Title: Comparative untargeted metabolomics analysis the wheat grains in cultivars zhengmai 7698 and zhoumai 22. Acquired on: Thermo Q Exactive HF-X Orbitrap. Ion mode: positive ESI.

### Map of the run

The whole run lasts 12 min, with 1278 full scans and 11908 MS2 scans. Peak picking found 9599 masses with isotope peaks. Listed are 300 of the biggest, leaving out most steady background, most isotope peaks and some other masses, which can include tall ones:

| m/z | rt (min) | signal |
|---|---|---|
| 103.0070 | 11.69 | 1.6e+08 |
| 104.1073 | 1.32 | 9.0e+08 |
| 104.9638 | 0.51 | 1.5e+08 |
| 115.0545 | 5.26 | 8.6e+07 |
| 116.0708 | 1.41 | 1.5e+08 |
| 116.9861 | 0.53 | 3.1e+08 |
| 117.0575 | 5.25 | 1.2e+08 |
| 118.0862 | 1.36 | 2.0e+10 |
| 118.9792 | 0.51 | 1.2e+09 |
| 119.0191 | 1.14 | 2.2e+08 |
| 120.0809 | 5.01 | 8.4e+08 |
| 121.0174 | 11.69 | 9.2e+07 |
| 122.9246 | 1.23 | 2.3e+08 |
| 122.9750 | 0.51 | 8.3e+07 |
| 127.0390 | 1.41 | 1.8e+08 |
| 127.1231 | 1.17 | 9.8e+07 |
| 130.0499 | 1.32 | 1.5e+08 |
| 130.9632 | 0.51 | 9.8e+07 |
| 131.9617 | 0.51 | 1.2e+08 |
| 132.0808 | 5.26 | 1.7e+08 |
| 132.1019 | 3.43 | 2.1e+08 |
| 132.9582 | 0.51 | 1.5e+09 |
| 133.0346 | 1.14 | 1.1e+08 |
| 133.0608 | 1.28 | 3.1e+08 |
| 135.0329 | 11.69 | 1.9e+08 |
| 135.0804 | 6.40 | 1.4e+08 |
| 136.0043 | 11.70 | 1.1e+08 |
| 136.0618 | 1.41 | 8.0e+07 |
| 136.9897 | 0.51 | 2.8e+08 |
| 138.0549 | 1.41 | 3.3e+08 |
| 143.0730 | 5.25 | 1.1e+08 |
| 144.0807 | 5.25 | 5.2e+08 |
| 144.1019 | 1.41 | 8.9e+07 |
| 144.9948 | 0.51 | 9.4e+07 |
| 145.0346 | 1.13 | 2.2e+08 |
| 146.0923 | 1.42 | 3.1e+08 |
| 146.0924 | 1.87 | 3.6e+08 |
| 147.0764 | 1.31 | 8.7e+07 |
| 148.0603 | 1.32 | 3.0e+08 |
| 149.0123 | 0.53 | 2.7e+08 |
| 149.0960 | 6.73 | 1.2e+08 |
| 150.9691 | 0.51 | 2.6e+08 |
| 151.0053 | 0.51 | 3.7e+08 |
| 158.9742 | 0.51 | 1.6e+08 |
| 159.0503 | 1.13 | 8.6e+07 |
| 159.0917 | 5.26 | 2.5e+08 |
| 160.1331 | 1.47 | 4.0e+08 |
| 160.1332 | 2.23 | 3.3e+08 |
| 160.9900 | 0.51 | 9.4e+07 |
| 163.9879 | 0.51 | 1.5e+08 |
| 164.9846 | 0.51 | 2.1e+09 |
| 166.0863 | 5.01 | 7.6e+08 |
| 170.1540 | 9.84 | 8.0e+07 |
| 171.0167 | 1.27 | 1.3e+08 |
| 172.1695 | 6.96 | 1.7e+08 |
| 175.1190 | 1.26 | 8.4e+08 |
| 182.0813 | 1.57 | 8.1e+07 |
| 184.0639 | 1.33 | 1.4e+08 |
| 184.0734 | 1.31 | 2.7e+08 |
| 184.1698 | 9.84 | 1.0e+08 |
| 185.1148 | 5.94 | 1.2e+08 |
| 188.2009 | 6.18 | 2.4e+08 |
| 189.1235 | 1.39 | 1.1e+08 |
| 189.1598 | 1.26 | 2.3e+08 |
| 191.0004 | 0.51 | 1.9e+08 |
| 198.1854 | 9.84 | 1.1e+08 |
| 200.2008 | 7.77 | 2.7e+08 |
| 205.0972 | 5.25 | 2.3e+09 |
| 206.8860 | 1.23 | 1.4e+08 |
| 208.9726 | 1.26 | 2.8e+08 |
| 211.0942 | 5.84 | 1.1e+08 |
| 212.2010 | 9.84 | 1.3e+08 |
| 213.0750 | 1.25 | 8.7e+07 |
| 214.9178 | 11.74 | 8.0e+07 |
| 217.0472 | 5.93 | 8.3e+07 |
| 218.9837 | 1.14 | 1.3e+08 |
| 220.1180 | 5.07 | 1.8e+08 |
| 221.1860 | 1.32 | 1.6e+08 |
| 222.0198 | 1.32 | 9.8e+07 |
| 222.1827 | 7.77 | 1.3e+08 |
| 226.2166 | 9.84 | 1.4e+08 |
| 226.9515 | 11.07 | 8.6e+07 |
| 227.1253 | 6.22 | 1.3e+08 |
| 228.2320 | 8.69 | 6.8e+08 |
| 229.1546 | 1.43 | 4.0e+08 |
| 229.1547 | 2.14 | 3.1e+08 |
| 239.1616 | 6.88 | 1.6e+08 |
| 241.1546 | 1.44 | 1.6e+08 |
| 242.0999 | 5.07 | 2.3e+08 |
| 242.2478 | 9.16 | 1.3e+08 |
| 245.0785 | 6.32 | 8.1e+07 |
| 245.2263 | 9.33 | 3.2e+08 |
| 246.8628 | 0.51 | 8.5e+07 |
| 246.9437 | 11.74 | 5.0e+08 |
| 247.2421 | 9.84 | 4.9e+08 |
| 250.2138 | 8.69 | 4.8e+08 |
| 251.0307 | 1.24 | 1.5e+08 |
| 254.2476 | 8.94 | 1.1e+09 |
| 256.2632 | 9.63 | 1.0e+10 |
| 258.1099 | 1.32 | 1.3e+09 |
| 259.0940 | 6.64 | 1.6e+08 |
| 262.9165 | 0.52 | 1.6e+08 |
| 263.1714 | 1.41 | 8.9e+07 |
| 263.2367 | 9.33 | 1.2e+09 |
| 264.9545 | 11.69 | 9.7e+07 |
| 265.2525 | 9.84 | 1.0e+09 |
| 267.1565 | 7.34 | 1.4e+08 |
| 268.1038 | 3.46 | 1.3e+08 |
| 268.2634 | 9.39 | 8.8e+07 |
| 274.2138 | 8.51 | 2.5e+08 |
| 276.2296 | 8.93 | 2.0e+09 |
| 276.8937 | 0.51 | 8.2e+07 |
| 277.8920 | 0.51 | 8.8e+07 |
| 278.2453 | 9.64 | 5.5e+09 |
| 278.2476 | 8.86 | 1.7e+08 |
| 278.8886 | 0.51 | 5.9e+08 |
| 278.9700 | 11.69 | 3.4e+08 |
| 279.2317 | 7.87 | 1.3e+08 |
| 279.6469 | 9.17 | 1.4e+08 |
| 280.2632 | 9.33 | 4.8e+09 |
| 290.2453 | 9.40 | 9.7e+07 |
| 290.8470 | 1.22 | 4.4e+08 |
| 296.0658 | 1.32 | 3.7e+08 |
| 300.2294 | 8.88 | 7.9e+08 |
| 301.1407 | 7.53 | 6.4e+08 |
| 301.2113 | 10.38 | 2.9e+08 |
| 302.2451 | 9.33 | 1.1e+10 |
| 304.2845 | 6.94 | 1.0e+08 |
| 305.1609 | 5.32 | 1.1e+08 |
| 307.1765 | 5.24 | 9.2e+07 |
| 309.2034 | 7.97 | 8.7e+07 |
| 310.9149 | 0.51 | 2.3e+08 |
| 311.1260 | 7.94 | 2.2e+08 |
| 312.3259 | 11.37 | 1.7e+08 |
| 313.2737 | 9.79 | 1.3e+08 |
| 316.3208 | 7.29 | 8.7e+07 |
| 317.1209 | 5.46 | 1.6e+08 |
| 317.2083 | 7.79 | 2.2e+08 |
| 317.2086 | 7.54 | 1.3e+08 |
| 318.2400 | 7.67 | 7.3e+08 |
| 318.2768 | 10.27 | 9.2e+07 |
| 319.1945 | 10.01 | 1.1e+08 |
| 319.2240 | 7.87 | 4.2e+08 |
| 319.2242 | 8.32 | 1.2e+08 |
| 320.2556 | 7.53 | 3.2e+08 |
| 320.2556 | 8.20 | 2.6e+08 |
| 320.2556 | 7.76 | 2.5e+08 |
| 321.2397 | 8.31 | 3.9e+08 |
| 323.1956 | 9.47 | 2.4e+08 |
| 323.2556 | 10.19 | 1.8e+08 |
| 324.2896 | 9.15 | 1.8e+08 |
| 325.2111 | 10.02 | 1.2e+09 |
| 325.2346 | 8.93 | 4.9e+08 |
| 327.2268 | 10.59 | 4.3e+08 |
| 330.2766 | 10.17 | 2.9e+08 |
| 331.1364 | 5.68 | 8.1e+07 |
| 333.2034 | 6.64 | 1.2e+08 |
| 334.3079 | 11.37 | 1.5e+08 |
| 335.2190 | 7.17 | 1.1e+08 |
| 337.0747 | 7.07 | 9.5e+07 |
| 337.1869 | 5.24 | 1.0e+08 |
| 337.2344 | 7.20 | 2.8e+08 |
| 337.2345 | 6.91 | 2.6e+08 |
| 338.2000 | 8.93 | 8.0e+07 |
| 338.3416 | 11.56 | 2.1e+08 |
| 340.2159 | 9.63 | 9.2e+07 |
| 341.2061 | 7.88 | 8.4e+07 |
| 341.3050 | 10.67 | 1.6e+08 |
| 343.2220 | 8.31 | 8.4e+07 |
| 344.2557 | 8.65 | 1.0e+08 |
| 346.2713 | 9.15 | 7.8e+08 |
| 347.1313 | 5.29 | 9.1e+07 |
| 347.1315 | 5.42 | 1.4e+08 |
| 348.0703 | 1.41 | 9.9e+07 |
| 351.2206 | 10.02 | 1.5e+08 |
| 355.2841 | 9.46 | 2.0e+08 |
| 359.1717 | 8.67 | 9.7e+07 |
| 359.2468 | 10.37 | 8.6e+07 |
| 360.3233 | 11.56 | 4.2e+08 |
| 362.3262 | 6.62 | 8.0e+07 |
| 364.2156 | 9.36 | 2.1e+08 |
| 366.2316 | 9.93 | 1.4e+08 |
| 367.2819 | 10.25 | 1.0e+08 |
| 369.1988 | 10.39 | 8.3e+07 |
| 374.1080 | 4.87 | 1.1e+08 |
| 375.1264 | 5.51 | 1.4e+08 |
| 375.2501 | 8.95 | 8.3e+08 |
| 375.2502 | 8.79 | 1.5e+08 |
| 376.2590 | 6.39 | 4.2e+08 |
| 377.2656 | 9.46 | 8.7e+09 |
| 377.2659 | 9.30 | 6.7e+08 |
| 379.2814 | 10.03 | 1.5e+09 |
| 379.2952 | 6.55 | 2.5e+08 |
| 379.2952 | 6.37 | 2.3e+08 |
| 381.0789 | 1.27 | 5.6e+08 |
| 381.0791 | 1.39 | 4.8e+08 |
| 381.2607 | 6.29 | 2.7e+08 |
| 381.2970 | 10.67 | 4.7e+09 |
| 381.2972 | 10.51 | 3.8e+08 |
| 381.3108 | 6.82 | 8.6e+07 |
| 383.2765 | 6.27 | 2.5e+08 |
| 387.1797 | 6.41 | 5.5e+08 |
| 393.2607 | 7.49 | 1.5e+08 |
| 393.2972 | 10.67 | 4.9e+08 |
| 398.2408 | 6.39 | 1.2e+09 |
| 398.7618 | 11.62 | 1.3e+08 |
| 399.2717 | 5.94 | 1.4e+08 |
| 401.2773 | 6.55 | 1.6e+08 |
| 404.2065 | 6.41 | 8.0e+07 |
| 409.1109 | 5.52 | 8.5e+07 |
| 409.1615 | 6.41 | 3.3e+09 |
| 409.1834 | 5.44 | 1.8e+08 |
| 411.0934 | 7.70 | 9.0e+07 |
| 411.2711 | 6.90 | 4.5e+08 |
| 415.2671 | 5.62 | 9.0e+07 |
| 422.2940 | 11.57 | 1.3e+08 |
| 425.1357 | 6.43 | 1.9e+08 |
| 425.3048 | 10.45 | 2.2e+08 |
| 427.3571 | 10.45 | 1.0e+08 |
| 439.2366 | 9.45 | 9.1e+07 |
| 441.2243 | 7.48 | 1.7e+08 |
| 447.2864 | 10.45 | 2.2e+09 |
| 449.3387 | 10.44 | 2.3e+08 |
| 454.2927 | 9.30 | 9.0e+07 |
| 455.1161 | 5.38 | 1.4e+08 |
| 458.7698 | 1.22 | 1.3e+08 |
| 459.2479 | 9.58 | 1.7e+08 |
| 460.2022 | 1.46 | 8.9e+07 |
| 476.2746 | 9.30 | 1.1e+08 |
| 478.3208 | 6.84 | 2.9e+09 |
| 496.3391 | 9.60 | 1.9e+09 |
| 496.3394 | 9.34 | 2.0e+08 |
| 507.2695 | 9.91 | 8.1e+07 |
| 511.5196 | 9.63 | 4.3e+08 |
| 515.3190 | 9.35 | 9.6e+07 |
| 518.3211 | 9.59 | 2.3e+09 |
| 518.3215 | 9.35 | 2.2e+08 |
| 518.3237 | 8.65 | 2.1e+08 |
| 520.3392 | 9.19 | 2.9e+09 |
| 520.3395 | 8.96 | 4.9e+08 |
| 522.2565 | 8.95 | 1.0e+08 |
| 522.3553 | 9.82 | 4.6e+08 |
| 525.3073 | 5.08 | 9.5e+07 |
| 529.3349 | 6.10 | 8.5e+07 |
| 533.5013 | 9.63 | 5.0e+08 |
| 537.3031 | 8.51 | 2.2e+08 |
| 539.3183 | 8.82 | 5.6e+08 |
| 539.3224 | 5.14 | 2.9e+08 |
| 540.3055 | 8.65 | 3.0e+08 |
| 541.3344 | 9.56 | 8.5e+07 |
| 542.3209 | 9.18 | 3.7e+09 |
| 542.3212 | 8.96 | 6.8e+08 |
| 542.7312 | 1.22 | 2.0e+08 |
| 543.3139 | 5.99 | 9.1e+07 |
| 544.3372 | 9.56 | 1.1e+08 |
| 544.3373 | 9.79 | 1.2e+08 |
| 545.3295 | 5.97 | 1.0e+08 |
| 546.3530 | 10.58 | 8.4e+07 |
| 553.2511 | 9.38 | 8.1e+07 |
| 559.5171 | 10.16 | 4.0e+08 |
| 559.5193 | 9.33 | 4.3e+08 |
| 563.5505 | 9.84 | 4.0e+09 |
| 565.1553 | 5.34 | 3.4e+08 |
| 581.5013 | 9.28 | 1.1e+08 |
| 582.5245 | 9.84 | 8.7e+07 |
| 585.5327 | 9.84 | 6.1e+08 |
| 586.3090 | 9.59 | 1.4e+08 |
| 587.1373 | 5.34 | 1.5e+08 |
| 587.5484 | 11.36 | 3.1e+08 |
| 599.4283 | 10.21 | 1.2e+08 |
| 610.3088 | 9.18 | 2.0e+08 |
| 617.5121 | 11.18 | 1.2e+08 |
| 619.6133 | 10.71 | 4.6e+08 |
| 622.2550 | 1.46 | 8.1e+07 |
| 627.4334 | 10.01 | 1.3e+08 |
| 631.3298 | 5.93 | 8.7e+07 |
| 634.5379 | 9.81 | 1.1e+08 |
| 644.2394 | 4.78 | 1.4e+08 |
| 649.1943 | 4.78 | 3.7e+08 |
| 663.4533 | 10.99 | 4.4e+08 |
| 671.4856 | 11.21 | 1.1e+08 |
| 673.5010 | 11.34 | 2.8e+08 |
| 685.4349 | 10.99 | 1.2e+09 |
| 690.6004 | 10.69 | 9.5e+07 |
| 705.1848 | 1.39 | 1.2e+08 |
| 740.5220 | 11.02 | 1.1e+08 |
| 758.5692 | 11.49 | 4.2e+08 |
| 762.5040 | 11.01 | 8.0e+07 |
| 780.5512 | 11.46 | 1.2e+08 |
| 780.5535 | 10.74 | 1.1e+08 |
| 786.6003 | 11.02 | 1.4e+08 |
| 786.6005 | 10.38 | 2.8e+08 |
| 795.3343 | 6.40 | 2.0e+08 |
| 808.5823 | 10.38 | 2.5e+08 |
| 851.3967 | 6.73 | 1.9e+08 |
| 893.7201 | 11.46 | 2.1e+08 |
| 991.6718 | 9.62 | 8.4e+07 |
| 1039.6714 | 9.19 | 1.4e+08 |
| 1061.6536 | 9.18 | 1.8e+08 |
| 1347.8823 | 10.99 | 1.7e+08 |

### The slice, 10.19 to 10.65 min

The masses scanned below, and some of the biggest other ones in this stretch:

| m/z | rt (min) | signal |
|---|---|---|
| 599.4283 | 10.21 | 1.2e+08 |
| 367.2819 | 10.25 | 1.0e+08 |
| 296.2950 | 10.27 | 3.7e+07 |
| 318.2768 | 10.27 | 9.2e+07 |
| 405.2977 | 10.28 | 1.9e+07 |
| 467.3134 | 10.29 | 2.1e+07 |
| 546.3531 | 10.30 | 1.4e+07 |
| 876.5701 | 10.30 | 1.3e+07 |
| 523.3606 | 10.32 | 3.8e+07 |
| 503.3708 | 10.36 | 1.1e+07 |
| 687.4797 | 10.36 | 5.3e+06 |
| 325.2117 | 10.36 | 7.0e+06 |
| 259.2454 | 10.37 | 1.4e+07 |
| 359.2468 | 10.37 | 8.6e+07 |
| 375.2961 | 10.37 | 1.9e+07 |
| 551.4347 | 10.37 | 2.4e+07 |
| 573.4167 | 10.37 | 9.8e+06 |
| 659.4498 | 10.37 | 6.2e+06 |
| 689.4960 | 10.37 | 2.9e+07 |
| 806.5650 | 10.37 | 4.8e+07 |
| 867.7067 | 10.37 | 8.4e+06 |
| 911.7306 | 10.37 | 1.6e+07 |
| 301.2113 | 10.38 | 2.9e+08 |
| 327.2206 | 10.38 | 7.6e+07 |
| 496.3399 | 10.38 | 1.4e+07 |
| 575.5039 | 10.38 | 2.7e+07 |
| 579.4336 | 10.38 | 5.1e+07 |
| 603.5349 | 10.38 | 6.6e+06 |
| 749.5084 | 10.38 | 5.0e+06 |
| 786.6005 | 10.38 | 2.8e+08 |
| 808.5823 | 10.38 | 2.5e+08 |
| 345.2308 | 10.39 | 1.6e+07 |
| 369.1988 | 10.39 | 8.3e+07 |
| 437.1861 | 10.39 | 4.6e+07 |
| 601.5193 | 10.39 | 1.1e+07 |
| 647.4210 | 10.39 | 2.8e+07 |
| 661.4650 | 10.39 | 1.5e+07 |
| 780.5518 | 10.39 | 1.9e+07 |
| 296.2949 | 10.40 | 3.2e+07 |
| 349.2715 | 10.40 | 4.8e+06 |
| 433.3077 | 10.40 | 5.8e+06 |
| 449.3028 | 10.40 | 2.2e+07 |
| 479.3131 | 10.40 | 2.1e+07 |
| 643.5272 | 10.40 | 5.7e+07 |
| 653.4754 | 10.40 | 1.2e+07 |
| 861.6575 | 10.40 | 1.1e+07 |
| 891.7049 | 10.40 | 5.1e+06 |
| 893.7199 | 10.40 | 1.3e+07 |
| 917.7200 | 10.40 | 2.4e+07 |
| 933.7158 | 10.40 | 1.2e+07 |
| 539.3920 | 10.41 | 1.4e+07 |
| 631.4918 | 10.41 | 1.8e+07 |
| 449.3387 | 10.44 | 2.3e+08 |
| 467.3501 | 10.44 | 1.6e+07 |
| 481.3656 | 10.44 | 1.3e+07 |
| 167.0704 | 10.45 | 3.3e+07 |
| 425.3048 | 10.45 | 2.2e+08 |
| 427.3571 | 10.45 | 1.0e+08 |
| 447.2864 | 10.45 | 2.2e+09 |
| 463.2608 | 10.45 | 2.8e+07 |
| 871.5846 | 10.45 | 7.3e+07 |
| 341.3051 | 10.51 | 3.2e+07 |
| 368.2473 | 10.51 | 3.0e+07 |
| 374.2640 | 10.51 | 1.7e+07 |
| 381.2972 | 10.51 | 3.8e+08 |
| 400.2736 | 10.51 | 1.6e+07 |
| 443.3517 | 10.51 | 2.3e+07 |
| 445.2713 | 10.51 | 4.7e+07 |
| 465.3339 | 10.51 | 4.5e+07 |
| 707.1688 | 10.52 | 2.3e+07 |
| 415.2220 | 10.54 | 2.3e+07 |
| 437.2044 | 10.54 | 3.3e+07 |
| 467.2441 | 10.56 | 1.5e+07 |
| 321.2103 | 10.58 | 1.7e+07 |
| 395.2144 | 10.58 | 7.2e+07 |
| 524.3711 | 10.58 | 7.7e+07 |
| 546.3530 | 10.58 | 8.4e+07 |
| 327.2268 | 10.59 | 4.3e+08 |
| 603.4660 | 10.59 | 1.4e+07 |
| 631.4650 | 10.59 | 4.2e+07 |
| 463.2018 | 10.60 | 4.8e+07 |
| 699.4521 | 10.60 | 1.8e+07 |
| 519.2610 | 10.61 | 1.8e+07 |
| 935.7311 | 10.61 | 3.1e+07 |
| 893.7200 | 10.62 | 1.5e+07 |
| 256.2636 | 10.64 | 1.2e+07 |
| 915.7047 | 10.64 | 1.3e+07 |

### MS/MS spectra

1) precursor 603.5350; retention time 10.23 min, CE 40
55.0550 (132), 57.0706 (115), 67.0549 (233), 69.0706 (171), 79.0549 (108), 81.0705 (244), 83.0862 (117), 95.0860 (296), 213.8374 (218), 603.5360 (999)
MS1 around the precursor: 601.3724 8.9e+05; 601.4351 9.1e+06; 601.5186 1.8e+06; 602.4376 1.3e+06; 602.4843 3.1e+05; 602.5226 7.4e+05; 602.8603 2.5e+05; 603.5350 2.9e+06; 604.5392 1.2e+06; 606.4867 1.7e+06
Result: Likely formula C39H72O5 ([M+H-H2O]+, ion C39H71O4+).

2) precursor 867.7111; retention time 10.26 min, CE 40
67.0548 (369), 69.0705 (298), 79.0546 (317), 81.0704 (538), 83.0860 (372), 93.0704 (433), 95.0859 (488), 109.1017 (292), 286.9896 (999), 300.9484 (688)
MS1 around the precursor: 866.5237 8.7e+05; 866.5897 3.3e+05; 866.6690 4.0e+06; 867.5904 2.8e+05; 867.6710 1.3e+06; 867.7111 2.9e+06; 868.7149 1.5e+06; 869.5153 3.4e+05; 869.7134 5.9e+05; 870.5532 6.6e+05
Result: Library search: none. No confident formula. Low-mass fragments fit 95.0859 C7H11+, 93.0704 C7H9+, 83.0860 C6H11+, 81.0704 C6H9+, 67.0548 C5H7+.

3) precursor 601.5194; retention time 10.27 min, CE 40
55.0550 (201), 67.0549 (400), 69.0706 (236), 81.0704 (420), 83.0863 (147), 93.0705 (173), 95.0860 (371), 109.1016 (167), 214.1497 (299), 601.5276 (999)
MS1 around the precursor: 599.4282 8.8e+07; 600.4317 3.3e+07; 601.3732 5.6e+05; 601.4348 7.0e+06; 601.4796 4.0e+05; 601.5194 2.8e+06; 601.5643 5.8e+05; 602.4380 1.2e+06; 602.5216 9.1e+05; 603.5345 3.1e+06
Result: Likely formula C39H70O5 ([M+H-H2O]+, ion C39H69O4+). Class: Glycerolipids. The spectrum may be mixed.

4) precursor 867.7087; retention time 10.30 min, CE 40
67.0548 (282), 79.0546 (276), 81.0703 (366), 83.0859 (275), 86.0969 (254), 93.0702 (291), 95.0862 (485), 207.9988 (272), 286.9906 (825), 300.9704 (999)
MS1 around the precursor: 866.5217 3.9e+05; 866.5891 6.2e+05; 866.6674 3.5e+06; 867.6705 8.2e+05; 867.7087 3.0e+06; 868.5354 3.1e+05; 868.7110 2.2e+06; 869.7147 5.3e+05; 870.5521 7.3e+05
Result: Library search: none. No confident formula. Low-mass fragments fit 95.0862 C7H11+, 93.0702 C7H9+, 81.0703 C6H9+, 79.0546 C6H7+, 67.0548 C5H7+.

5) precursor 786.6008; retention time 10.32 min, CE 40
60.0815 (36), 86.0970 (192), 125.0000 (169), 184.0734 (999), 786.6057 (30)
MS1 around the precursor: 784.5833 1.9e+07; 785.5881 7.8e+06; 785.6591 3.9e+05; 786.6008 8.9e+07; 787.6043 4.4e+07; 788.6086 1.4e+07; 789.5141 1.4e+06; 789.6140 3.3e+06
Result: Fragments are those of a phosphatidylcholine. Mass fits PC 36:2, C44H84NO8P, as [M+H]+.

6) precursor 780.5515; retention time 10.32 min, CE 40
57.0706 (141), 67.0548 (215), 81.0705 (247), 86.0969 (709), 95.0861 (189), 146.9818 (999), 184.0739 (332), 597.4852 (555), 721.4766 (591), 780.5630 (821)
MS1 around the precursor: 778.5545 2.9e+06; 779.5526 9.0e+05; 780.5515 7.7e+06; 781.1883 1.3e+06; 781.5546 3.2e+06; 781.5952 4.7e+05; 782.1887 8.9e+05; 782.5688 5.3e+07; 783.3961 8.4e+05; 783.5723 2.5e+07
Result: Fragment formulas: 146.9818 C2H5NaO4P+, 95.0861 C7H11+, 86.0969 C5H12N+, 81.0705 C6H9+, 67.0548 C5H7+, 57.0706 C4H9+. Likely formula C42H80NO8P ([M+Na]+, ion C42H80NNaO8P+).

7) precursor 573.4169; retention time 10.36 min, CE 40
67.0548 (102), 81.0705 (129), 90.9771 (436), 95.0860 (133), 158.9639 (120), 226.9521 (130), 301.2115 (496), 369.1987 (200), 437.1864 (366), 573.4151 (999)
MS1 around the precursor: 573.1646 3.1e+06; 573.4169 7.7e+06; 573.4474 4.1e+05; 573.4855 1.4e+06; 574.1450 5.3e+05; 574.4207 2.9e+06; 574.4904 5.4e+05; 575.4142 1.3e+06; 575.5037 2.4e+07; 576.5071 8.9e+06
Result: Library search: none. No confident formula. Low-mass fragments fit 95.0860 C7H11+, 81.0705 C6H9+, 67.0548 C5H7+.

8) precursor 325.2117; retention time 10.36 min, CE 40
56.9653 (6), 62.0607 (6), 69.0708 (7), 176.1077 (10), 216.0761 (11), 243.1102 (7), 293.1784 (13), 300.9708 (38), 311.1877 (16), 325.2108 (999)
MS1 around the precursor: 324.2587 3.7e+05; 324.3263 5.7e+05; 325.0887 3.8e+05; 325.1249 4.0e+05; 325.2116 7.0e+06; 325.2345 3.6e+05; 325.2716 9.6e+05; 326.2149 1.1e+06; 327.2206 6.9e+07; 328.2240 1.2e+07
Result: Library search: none. No confident formula. Low-mass fragments fit 62.0607 C2H8NO+.

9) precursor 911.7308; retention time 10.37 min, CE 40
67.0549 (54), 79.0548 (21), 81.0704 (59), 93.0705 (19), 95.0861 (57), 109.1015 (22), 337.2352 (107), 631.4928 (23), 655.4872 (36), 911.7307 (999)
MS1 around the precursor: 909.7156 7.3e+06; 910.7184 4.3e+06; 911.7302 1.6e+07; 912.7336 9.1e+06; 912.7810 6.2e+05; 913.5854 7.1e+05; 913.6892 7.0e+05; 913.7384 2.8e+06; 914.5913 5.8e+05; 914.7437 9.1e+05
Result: Best ion formula, uncertain: C55H100NaO8+.

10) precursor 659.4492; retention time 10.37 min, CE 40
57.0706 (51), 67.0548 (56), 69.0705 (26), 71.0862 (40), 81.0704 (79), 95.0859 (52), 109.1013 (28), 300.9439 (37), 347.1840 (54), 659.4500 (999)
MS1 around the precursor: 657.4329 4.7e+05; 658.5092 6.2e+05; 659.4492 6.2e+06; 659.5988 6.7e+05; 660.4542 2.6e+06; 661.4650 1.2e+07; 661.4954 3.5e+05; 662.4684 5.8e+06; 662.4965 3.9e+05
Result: Fragments: 81.0704 C6H9+, 67.0548 C5H7+. Best ion formula, uncertain: C37H64NaO8+.

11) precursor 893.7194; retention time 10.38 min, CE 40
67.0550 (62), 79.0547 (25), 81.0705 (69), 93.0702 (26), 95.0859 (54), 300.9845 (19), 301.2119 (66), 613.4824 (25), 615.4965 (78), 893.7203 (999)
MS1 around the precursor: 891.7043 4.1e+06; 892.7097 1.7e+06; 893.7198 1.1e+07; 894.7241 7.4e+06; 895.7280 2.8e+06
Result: Best ion formula, uncertain: C55H98NaO7+. This ion alone may not settle the call.

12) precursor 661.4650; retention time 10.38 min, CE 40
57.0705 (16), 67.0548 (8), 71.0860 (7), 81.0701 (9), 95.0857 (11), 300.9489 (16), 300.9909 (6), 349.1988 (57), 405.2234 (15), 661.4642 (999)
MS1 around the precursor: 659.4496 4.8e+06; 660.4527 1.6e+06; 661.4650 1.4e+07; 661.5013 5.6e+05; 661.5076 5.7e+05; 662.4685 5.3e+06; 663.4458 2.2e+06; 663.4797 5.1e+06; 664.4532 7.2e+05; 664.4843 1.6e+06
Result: Likely formula C37H66O8 ([M+Na]+, ion C37H66NaO8+).
Candidates for C37H66O8 [M+Na]+, with the chance of each: CCCCCCCCCCCCCCCC(=O)OCC(O)COC(=O)CC=CCC1C(O)CC(O)C1C=CC(O)CCCCC, p=0.07; CCCCCC(O)C=CC1C(O)CC(O)C1CC=CCC(=O)OCC(O)COC(=O)CCCCCCCCCCCCC(C)C, p=0.06; other, p=0.87

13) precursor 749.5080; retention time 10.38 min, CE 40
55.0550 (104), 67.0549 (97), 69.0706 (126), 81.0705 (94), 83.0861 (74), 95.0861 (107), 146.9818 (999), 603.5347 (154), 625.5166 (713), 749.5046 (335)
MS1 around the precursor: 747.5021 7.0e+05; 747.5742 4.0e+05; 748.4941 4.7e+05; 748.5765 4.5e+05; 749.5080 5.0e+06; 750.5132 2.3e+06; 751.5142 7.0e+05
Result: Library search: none. No confident formula. Low-mass fragments fit 95.0861 C7H11+, 83.0861 C6H11+, 81.0705 C6H9+, 69.0706 C5H9+, 67.0549 C5H7+.

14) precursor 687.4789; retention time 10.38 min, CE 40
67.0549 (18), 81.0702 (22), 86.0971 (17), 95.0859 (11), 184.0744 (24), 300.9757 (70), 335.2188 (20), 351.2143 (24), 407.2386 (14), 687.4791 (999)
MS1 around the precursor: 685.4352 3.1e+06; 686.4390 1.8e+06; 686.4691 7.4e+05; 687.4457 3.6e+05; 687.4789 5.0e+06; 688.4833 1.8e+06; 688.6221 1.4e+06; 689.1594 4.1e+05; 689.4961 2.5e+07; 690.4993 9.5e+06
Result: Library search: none. No confident formula. Low-mass fragments fit 95.0859 C7H11+, 86.0971 C5H12N+, 81.0702 C6H9+, 67.0549 C5H7+.

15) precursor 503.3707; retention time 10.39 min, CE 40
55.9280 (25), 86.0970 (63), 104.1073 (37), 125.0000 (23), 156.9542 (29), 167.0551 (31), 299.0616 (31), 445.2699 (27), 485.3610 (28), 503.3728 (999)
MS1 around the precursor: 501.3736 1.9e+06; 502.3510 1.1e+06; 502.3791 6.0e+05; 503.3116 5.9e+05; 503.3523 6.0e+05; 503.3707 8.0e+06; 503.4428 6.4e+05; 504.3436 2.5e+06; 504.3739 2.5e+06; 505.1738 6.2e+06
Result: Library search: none. No confident formula. Neutral losses: H2O to 485.3610. Low-mass fragments fit 104.1073 C5H14NO+, 86.0970 C5H12N+. Often a marker: 104.1073 (choline), 86.0970 (leucine or isoleucine immonium); isomers are possible.

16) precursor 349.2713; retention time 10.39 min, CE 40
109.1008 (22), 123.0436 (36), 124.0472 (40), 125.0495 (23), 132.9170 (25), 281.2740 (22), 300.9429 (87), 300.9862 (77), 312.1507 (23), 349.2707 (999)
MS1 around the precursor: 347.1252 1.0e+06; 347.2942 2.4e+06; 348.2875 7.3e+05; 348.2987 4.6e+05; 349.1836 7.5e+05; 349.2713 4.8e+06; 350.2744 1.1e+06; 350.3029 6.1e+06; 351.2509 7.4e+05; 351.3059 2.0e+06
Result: Ion formula C20H38NaO3+; adduct and structure open. This ion alone may not settle the call.

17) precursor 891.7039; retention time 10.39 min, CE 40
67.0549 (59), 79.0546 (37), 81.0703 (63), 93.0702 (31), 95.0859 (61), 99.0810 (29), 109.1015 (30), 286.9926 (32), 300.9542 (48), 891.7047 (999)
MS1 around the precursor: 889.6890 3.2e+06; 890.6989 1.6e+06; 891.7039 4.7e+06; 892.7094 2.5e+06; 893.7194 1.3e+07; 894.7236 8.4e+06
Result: Likely formula C55H96O7 ([M+Na]+, ion C55H96NaO7+).

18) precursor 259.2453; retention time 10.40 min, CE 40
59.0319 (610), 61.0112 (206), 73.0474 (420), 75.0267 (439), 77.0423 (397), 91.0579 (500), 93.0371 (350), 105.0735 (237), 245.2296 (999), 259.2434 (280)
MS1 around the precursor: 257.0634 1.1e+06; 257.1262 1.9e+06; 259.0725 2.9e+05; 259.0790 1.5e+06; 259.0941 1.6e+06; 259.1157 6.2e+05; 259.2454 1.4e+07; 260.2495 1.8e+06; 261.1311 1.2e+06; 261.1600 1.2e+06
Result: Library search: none. No confident formula.

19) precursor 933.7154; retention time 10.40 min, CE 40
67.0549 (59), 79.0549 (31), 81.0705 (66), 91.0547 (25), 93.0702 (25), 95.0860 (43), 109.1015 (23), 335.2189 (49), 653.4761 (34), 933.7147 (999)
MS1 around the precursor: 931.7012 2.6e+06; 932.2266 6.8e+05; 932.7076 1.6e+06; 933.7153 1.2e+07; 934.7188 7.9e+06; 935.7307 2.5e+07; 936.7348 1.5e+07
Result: Best ion formula, uncertain: C57H98NaO8+.

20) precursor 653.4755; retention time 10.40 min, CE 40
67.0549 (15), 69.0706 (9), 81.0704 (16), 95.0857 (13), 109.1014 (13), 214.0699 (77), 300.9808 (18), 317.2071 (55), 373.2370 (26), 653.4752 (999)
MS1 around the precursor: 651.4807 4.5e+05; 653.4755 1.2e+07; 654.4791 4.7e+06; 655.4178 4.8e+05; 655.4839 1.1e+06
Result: Comes out with scan 19, whose fragments include this mass, so it may be a piece broken off in the ion source. Going by this scan only: Best ion formula, uncertain: C39H66NaO6+. The call may need more than this one scan.

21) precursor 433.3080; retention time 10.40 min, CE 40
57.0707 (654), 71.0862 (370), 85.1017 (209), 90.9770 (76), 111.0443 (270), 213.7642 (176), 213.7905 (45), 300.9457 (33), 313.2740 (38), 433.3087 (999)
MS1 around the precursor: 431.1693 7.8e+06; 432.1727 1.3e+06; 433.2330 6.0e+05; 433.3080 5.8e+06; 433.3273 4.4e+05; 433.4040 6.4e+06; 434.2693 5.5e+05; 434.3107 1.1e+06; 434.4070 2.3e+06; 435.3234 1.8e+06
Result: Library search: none. No confident formula. Low-mass fragments fit 111.0443 C6H7O2+, 85.1017 C6H13+, 71.0862 C5H11+. The spectrum may be mixed.

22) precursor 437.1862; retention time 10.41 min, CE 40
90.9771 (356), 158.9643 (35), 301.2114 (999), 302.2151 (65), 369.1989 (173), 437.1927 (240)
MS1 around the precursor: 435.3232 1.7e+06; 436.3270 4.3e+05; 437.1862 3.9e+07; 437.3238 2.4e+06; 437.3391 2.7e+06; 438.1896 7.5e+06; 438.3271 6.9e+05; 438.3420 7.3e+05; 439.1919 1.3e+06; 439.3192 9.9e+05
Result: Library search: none. Ranked ion formulas (unconfirmed): C18H34N2O6PS+, score 0.27.

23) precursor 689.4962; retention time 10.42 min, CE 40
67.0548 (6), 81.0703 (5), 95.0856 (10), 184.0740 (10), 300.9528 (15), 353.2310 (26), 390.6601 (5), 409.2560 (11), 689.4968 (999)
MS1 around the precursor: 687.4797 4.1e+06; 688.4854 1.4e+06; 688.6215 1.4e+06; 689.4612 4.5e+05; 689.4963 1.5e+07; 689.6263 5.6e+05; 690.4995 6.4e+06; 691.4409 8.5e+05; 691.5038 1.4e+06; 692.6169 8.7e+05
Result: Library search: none. No confident formula. Low-mass fragments fit 95.0856 C7H11+, 81.0703 C6H9+, 67.0548 C5H7+.

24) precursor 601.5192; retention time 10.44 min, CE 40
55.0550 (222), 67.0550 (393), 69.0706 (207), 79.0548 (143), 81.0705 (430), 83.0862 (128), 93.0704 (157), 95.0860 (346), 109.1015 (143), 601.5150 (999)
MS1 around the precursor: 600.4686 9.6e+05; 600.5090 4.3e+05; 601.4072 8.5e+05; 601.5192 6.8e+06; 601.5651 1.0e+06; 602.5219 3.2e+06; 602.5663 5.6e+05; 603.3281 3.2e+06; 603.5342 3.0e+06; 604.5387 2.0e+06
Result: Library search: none. Ranked ion formulas (unconfirmed): C39H69O4+, score 0.89. The first would be C39H68O4 as [M+H]+. If C39H69O4+: assigned product ions: 95.0860 C7H11+, 93.0704 C7H9+, 81.0705 C6H9+, 69.0706 C5H9+, 67.0550 C5H7+, 55.0550 C4H7+.

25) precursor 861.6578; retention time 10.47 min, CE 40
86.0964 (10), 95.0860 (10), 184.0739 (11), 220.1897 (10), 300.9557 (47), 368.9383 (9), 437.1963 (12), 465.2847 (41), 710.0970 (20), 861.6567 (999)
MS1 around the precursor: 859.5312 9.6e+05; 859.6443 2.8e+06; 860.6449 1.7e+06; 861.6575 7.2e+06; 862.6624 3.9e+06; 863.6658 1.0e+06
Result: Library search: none. No confident formula. Low-mass fragments fit 95.0860 C7H11+, 86.0964 C5H12N+.

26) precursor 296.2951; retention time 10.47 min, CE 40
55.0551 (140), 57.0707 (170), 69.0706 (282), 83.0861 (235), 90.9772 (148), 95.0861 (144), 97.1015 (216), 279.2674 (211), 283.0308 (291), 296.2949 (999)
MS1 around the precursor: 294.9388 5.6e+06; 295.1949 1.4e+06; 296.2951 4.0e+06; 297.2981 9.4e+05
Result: Peaks explained: 97.1015 C7H13+, 83.0861 C6H11+, 69.0706 C5H9+. Ion formula C19H38NO+; adduct and structure open.

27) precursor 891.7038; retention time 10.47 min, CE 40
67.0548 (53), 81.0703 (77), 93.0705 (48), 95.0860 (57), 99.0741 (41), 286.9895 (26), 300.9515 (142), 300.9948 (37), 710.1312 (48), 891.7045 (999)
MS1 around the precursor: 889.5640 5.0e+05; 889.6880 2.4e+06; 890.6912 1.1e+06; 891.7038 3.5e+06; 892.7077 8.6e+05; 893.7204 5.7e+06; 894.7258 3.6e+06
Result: Best ion formula, uncertain: C55H96NaO7+. This ion alone may not settle the call.

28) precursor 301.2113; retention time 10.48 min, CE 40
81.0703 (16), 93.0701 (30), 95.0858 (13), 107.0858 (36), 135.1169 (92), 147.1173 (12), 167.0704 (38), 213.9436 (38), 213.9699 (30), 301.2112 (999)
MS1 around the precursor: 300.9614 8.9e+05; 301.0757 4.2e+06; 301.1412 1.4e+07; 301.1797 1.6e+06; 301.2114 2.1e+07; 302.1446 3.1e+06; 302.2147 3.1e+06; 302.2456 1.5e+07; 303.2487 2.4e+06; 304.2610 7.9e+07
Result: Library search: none. No confident formula. Low-mass fragments fit 135.1169 C10H15+, 107.0858 C8H11+, 95.0858 C7H11+, 93.0701 C7H9+, 81.0703 C6H9+.

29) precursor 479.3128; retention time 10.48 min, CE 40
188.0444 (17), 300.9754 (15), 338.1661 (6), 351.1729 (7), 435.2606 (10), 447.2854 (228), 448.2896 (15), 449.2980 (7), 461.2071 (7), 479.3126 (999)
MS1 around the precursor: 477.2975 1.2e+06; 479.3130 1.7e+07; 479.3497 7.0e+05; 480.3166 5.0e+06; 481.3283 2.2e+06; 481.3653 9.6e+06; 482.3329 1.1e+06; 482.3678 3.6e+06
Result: Best ion formula, uncertain: C24H48O7P+. This ion alone may not settle the call.

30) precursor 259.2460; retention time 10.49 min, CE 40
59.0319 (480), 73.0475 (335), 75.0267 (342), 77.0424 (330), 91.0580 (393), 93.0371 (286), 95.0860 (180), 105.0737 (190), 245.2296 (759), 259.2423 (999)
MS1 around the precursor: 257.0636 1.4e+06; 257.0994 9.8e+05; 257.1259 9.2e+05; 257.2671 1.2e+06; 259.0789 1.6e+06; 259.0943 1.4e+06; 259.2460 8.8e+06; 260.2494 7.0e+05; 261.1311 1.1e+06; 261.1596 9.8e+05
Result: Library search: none. No confident formula.

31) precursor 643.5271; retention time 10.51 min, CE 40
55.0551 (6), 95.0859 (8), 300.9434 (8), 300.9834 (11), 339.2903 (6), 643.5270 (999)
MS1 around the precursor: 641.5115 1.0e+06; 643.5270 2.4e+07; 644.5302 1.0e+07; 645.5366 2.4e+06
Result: Best ion formula, uncertain: C39H72NaO5+. This scan alone may not settle the call.

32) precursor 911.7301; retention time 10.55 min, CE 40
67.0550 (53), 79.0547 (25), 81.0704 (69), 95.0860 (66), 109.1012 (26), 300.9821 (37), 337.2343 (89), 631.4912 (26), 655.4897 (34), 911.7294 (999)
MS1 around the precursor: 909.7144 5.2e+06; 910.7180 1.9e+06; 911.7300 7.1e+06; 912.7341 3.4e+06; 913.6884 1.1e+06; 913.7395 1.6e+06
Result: Assigned ions: 631.4912 C37H68NaO6+, 109.1012 C8H13+, 95.0860 C7H11+, 81.0704 C6H9+, 79.0547 C6H7+, 67.0550 C5H7+. Best ion formula, uncertain: C55H100NaO8+.

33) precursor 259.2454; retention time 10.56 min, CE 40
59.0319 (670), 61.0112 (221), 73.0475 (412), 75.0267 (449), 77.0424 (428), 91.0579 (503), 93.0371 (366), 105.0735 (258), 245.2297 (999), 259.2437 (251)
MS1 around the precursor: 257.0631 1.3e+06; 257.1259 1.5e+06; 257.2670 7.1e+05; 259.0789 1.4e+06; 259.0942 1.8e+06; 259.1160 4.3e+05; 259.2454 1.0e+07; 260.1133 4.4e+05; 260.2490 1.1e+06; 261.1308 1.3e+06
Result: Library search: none. No confident formula.

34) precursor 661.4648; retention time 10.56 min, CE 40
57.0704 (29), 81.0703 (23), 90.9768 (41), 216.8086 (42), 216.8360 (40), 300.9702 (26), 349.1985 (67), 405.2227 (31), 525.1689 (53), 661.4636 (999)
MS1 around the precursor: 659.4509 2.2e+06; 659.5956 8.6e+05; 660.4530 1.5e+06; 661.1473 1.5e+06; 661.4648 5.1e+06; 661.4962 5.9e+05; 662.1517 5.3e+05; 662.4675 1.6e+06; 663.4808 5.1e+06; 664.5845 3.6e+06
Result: Likely formula C37H66O8 ([M+Na]+, ion C37H66NaO8+).

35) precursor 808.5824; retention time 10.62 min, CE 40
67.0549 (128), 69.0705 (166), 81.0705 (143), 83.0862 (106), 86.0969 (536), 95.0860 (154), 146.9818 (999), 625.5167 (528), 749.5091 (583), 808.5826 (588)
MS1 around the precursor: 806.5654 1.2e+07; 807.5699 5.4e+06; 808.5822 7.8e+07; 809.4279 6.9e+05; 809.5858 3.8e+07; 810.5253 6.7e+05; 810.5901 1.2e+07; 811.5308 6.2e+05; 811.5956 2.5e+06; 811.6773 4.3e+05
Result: This mass peaks at the same time as that of scan 5, and the two masses fit one molecule, C44H84NO8P, as [M+H]+ there and [M+Na]+ here. So this ion is probably C44H84NNaO8P+.

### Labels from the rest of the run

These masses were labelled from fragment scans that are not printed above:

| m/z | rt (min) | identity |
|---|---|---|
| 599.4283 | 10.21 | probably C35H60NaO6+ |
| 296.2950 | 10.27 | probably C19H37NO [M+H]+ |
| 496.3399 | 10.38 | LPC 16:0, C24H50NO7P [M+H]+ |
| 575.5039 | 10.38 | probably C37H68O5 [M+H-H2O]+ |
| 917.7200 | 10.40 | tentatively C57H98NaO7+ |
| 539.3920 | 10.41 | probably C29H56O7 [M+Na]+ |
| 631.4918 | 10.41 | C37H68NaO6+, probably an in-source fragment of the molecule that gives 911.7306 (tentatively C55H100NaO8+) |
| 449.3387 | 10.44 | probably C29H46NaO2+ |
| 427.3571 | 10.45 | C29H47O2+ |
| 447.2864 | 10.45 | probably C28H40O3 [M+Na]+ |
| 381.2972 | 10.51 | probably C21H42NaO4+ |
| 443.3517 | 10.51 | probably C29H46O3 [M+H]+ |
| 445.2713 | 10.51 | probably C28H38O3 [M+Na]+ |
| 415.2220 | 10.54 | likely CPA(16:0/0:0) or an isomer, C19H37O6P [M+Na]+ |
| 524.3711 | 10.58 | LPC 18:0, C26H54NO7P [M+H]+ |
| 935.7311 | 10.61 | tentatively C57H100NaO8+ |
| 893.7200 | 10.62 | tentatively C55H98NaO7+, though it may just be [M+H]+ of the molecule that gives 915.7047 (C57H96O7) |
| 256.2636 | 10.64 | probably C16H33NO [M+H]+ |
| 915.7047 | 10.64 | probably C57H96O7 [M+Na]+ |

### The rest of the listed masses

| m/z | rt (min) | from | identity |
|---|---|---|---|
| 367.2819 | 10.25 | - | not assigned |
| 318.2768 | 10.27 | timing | probably [M+Na]+ of the molecule that gives 296.2950 (C19H37NO) |
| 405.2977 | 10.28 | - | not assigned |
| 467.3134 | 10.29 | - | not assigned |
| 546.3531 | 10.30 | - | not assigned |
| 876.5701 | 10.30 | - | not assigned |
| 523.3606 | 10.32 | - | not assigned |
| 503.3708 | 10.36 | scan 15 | not assigned |
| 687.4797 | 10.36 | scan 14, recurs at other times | not assigned (perhaps background, or a peak's tail) |
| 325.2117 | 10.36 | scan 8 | not assigned |
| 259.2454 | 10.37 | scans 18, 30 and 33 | not assigned |
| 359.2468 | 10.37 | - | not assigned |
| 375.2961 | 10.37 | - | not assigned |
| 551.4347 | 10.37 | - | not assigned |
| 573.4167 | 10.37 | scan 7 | not assigned |
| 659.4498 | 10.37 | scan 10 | tentatively C37H64NaO8+ |
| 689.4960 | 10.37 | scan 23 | not assigned |
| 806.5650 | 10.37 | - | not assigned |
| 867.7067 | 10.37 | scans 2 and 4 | not assigned |
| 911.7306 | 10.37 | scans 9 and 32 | tentatively C55H100NaO8+ |
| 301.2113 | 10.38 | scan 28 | not assigned |
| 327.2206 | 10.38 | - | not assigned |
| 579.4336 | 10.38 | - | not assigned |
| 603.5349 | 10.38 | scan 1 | probably C39H72O5 [M+H-H2O]+ |
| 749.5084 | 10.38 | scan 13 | not assigned |
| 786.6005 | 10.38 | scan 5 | PC 36:2, C44H84NO8P [M+H]+ |
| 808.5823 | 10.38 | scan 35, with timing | probably [M+Na]+ of the molecule that gives 786.6005 (PC 36:2) |
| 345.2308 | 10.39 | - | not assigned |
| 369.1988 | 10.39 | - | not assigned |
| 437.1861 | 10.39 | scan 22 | not assigned |
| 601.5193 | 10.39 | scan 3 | probably C39H70O5 [M+H-H2O]+ (the spectrum may be mixed) |
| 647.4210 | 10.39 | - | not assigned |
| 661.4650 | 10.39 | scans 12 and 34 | probably C37H66O8 [M+Na]+ |
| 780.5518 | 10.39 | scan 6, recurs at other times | probably C42H80NO8P [M+Na]+ (perhaps background, or a peak's tail) |
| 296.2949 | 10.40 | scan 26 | C19H38NO+ |
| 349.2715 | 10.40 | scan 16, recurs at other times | probably C20H38NaO3+ (perhaps background, or a peak's tail) |
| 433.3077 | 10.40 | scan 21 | not assigned |
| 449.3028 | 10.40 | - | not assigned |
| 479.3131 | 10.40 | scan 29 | tentatively C24H48O7P+ |
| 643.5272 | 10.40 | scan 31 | tentatively C39H72NaO5+ |
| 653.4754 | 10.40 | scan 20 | tentatively C39H66NaO6+ |
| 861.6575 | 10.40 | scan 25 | not assigned |
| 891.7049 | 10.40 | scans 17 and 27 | probably C55H96O7 [M+Na]+ |
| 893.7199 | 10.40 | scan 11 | tentatively C55H98NaO7+ |
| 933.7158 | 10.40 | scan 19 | tentatively C57H98NaO8+ |
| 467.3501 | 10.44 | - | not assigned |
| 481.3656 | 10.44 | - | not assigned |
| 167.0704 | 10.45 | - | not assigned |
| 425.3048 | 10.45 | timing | probably [M+H]+ of the molecule that gives 447.2864 (C28H40O3) |
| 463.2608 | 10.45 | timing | probably [M+K]+ of the molecule that gives 447.2864 (C28H40O3) |
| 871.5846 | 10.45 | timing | probably [2M+Na]+ of the molecule that gives 447.2864 (C28H40O3) |
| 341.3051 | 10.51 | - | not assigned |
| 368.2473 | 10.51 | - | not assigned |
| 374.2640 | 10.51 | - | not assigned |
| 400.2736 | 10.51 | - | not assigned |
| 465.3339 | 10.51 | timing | probably [M+Na]+ of the molecule that gives 443.3517 (C29H46O3) |
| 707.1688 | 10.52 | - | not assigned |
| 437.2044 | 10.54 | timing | probably [M+2Na-H]+ of the molecule that gives 415.2220 (likely CPA(16:0/0:0) or an isomer) |
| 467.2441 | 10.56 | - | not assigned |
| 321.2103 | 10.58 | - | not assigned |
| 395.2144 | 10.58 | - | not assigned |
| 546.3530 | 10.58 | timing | probably [M+Na]+ of the molecule that gives 524.3711 (LPC 18:0) |
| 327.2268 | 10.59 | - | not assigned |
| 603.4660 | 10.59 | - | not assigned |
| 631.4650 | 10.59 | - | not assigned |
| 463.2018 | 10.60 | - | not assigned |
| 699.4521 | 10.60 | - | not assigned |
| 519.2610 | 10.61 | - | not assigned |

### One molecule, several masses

- At 10.27 min, 2 masses probably come from one molecule, C19H37NO: 296.2950 [M+H]+ and 318.2768 [M+Na]+.
- At 10.38 min, 2 masses probably come from one molecule, PC 36:2 (C44H84NO8P): 786.6005 [M+H]+ and 808.5823 [M+Na]+.
- At 10.45 min, 4 masses probably come from one molecule, C28H40O3: 447.2864 [M+Na]+, 425.3048 [M+H]+, 463.2608 [M+K]+ and 871.5846 [2M+Na]+.
- At 10.51 min, 2 masses probably come from one molecule, C29H46O3: 443.3517 [M+H]+ and 465.3339 [M+Na]+.
- At 10.54 min, 2 masses probably come from one molecule, likely CPA(16:0/0:0) or an isomer (C19H37O6P): 415.2220 [M+Na]+ and 437.2044 [M+2Na-H]+.
- At 10.58 min, 2 masses probably come from one molecule, LPC 18:0 (C26H54NO7P): 524.3711 [M+H]+ and 546.3530 [M+Na]+.